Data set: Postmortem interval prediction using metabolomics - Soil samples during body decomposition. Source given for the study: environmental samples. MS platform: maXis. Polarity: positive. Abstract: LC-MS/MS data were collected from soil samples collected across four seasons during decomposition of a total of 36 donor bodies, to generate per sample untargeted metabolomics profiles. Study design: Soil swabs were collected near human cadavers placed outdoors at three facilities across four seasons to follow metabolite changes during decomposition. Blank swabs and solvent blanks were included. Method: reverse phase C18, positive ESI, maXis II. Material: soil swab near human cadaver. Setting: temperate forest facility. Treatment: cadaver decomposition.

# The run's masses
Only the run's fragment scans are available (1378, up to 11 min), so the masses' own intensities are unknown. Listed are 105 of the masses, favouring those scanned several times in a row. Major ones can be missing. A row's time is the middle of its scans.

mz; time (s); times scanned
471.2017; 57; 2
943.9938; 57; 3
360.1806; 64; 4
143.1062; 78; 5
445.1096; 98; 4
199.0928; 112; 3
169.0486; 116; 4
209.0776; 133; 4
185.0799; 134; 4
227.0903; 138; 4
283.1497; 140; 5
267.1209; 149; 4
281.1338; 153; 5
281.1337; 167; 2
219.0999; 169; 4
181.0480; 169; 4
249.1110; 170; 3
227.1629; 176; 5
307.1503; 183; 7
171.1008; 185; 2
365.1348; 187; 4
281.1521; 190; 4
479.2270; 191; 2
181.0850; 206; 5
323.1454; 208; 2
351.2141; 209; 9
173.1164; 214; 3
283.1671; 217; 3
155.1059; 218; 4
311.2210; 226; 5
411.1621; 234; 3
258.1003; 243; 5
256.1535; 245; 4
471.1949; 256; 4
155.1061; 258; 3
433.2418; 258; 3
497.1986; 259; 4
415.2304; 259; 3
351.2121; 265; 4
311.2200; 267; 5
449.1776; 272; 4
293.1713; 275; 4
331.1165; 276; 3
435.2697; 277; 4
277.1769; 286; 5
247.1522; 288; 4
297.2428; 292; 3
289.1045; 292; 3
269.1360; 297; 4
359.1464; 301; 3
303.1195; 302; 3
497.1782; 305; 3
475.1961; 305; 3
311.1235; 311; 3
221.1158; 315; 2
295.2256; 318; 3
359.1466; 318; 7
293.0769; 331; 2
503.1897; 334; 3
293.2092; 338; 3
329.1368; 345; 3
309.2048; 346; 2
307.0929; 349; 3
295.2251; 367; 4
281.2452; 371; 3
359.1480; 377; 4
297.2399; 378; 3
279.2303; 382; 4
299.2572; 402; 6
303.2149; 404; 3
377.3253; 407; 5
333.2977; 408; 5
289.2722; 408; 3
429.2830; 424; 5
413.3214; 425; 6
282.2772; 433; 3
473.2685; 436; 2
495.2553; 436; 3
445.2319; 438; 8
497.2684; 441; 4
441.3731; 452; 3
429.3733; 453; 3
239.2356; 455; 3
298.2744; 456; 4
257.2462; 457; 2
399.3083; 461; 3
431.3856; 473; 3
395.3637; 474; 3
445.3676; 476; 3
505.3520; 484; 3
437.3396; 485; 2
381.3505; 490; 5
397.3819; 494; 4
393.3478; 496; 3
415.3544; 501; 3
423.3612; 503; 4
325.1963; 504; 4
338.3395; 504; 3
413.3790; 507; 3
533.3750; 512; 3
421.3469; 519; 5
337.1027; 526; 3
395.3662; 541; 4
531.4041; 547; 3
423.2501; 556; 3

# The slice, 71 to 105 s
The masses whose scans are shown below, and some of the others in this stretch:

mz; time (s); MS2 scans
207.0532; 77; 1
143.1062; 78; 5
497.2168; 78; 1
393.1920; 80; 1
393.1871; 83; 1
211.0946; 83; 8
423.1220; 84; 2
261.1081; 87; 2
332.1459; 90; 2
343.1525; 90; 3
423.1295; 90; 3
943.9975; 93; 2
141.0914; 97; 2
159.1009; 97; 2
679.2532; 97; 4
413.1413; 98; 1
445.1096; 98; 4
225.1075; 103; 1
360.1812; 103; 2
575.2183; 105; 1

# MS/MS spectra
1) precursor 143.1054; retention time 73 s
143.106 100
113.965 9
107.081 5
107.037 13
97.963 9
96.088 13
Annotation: Tentative composition C8H15O2+.

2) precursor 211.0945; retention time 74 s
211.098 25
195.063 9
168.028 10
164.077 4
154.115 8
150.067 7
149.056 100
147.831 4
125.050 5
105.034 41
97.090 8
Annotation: Ion formula C11H15O4+; adduct and structure open. A better scan would help confirm this. Some main peaks are unassigned, so the spectrum may be mixed.

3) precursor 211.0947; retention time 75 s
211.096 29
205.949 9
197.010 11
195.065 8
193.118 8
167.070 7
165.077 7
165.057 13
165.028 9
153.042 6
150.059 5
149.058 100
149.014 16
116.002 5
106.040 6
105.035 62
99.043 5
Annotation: [M+H]+ of C11H14O4, probably 2-(2-Hydroxyethoxy)ethyl benzoate, O=C(OCCOCCO)c1ccccc1. Class: Benzene and substituted derivatives. A better scan would help confirm this.
Assigned peaks: 211.096 C11H15O4+ precursor; 195.065 C10H11O4+ (CH4 lost); 167.070 C9H11O3+ (C2H4O lost); 149.058 C9H9O2+ (C2H6O2 lost); 105.035 C7H5O+ benzoyl; 99.043 C5H7O2+
Ranked candidates for C11H14O4 [M+H]+: 2-(2-Hydroxyethoxy)ethyl benzoate, O=C(OCCOCCO)c1ccccc1 0.77; something else 0.23

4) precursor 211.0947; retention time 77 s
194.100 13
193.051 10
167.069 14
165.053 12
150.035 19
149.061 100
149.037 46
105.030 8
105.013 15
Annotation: Tentative composition C11H15O4+.
Assigned peaks: 167.069 C9H11O3+ (C2H4O lost); 165.053 C9H9O3+ (C2H6O lost); 149.061 C9H9O2+ (C2H6O2 lost)
Ranked candidates for C11H14O4 [M+H]+: 2-(2-Hydroxyethoxy)ethyl benzoate, O=C(OCCOCCO)c1ccccc1 0.46; something else 0.54

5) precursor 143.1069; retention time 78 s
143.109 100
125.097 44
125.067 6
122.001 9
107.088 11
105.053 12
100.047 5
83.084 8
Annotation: Mass differences fit H2O to 125.097. Formula candidates: C8H15O2+, score 0.82. If right, neutral C8H14O2, [M+H]+. If C8H15O2+: peaks explained: 125.097 C8H13O+, 83.084 C6H11+.

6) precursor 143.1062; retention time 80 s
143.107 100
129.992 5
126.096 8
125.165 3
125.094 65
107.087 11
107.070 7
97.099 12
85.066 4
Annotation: Ion formula C8H15O2+; adduct and structure open. A better scan would help confirm this.

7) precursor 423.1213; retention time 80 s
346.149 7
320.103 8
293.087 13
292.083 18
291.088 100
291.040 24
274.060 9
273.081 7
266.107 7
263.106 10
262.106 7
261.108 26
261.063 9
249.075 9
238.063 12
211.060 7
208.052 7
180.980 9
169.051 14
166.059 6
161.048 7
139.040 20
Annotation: Formula candidates: C19H23N2O7S+, score 0.13.

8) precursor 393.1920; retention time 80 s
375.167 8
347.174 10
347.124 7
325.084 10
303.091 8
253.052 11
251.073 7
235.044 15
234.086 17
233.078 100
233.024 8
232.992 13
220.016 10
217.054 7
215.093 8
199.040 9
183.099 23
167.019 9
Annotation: Formula candidates: C22H25N4O3+, score 0.10.

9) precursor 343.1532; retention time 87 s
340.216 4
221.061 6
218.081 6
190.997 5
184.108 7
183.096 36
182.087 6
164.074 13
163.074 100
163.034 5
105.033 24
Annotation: [M+H]+ of C20H22O5; best candidate, uncertain: Di(propylene glycol) dibenzoate, CC(COCC(C)OC(=O)c1ccccc1)OC(=O)c1ccccc1. Class: Benzene and substituted derivatives.
Assigned peaks: 163.074 C10H11O2+; 105.033 C7H5O+
Ranked candidates for C20H22O5 [M+H]+: Di(propylene glycol) dibenzoate, CC(COCC(C)OC(=O)c1ccccc1)OC(=O)c1ccccc1 0.55; 2-(2-benzoyloxypropoxy)propyl benzoate, CC(COC(=O)c1ccccc1)OCC(C)OC(=O)c1ccccc1 0.20; 3-(3-benzoyloxypropoxy)propyl benzoate, O=C(OCCCOCCCOC(=O)c1ccccc1)c1ccccc1 0.06; 2-(1-benzoyloxypropan-2-yloxy)propyl benzoate, CC(COC(=O)c1ccccc1)OC(C)COC(=O)c1ccccc1 0.06; something else 0.13

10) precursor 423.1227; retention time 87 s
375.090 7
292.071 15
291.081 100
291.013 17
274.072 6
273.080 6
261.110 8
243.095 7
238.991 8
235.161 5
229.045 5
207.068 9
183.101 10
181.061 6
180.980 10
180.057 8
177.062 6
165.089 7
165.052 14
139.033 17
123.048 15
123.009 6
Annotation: Ion formula C20H23O10+; adduct and structure open. A better scan would help confirm this. Some main peaks are unassigned, so the spectrum may be mixed.

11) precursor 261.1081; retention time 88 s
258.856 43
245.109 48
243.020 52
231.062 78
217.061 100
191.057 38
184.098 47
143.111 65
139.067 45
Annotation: Tentative composition C13H18NaO4+. This ion alone may not settle the call.

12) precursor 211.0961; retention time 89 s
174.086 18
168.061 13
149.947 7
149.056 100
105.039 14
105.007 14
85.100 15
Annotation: Ion formula C11H15O4+; adduct and structure open. A better scan would help confirm this. Some main peaks are unassigned, so the spectrum may be mixed.

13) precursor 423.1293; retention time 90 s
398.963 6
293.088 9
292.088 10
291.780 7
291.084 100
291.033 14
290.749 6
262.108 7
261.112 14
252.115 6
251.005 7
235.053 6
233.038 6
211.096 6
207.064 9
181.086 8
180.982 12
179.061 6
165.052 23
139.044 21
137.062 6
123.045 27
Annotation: Likely formula C20H22O10 ([M+H]+, ion C20H23O10+).
Assigned peaks: 293.088 C11H17O9+; 291.084 C15H15O6+; 291.033 C10H11O10+; 261.112 C15H17O4+; 251.005 C7H7O10+; 211.096 C11H15O4+; 207.064 C11H11O4+; 181.086 C10H13O3+; 123.045 C7H7O2+
Ranked candidates for C20H22O10 [M+H]+: OCC1OC(Oc2cc(O)c3c(c2)OC(c2ccc(O)c(O)c2)C(O)C3)C(O)C1O 0.18; Oc1ccc(C2Oc3cc(OC4OCC(O)C(O)C4O)cc(O)c3CC2O)cc1O 0.04; something else 0.78

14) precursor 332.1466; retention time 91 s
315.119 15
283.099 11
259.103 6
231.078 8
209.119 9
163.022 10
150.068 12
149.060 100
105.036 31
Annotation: Likely Diethylene glycol dibenzoate, O=C(OCCOCCOC(=O)c1ccccc1)c1ccccc1 or a close isomer (C18H18O5, [M+NH4]+). Class: Benzene and substituted derivatives.
Assigned peaks: 315.119 C18H19O5+ (NH3 lost); 283.099 C17H15O4+; 231.078 C17H11O+; 209.119 C12H17O3+; 149.060 C9H9O2+
Ranked candidates for C18H18O5 [M+NH4]+: Diethylene glycol dibenzoate, O=C(OCCOCCOC(=O)c1ccccc1)c1ccccc1 0.42; something else 0.58

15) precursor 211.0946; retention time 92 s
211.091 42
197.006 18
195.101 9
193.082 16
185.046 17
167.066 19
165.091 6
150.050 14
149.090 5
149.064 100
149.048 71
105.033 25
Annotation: Ion formula C11H15O4+; adduct and structure open. A better scan would help confirm this. Some main peaks are unassigned, so the spectrum may be mixed.

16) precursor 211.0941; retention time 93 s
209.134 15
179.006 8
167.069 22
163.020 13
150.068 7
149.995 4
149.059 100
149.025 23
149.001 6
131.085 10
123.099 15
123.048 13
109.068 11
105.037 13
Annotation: [M+H]+ of C11H14O4, probably 2-(2-Hydroxyethoxy)ethyl benzoate, O=C(OCCOCCO)c1ccccc1. Class: Benzene and substituted derivatives. A better scan would help confirm this.
Assigned peaks: 167.069 C9H11O3+ (C2H4O lost); 149.059 C9H9O2+ (C2H6O2 lost); 149.025 C8H5O3+; 131.085 C10H11+ (CH4O4 lost)
Ranked candidates for C11H14O4 [M+H]+: 2-(2-Hydroxyethoxy)ethyl benzoate, O=C(OCCOCCO)c1ccccc1 0.70; something else 0.30

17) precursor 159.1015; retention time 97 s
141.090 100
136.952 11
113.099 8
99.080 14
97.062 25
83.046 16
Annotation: Likely formula C8H14O3 ([M+H]+, ion C8H15O3+). A better scan would help confirm this.
Assigned peaks: 141.090 C8H13O2+ (H2O lost); 99.080 C6H11O+ (C2H4O2 lost)

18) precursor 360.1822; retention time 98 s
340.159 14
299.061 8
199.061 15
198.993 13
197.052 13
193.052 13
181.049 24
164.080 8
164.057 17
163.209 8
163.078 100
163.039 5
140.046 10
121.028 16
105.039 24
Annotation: Tentative composition C20H26NO5+. A better scan would help confirm this. Some main peaks are unassigned, so the spectrum may be mixed.

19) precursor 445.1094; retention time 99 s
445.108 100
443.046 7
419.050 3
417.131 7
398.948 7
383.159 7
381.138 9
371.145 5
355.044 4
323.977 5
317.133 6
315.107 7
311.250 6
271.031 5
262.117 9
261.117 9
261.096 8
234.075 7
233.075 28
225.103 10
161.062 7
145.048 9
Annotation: Tentative composition C20H22NaO10+. This ion alone may not settle the call.

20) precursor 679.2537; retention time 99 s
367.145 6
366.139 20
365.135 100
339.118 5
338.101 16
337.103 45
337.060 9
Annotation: Formula candidates: C28H43N2O17+, score 0.08.

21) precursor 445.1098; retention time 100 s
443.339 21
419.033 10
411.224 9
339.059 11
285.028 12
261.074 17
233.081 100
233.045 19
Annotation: Formula candidates: C17H21N2O12+, score 0.09.

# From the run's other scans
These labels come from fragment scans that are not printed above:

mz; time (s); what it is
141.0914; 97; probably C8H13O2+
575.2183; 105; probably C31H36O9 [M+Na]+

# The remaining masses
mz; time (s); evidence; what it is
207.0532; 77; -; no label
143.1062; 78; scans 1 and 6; tentatively C8H15O2+
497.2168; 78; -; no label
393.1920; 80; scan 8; no label
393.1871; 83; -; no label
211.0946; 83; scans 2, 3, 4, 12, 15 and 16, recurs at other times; likely 2-(2-Hydroxyethoxy)ethyl benzoate, C11H14O4 [M+H]+, usually a lab contaminant (perhaps background, or a peak's tail)
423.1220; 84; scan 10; probably C20H23O10+ (the spectrum may be mixed)
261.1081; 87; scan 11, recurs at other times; tentatively C13H18NaO4+ (perhaps background, or a peak's tail)
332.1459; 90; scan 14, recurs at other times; likely Diethylene glycol dibenzoate or an isomer, C18H18O5 [M+NH4]+, usually a lab contaminant (perhaps background, or a peak's tail)
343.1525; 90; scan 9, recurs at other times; tentatively Di(propylene glycol) dibenzoate, C20H22O5 [M+H]+, usually a lab contaminant (perhaps background, or a peak's tail)
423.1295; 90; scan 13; probably C20H22O10 [M+H]+
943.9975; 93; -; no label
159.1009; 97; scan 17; probably C8H14O3 [M+H]+
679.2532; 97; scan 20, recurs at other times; no label (perhaps background, or a peak's tail)
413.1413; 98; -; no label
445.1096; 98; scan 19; tentatively C20H22NaO10+
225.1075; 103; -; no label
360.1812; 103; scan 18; tentatively C20H26NO5+ (the spectrum may be mixed)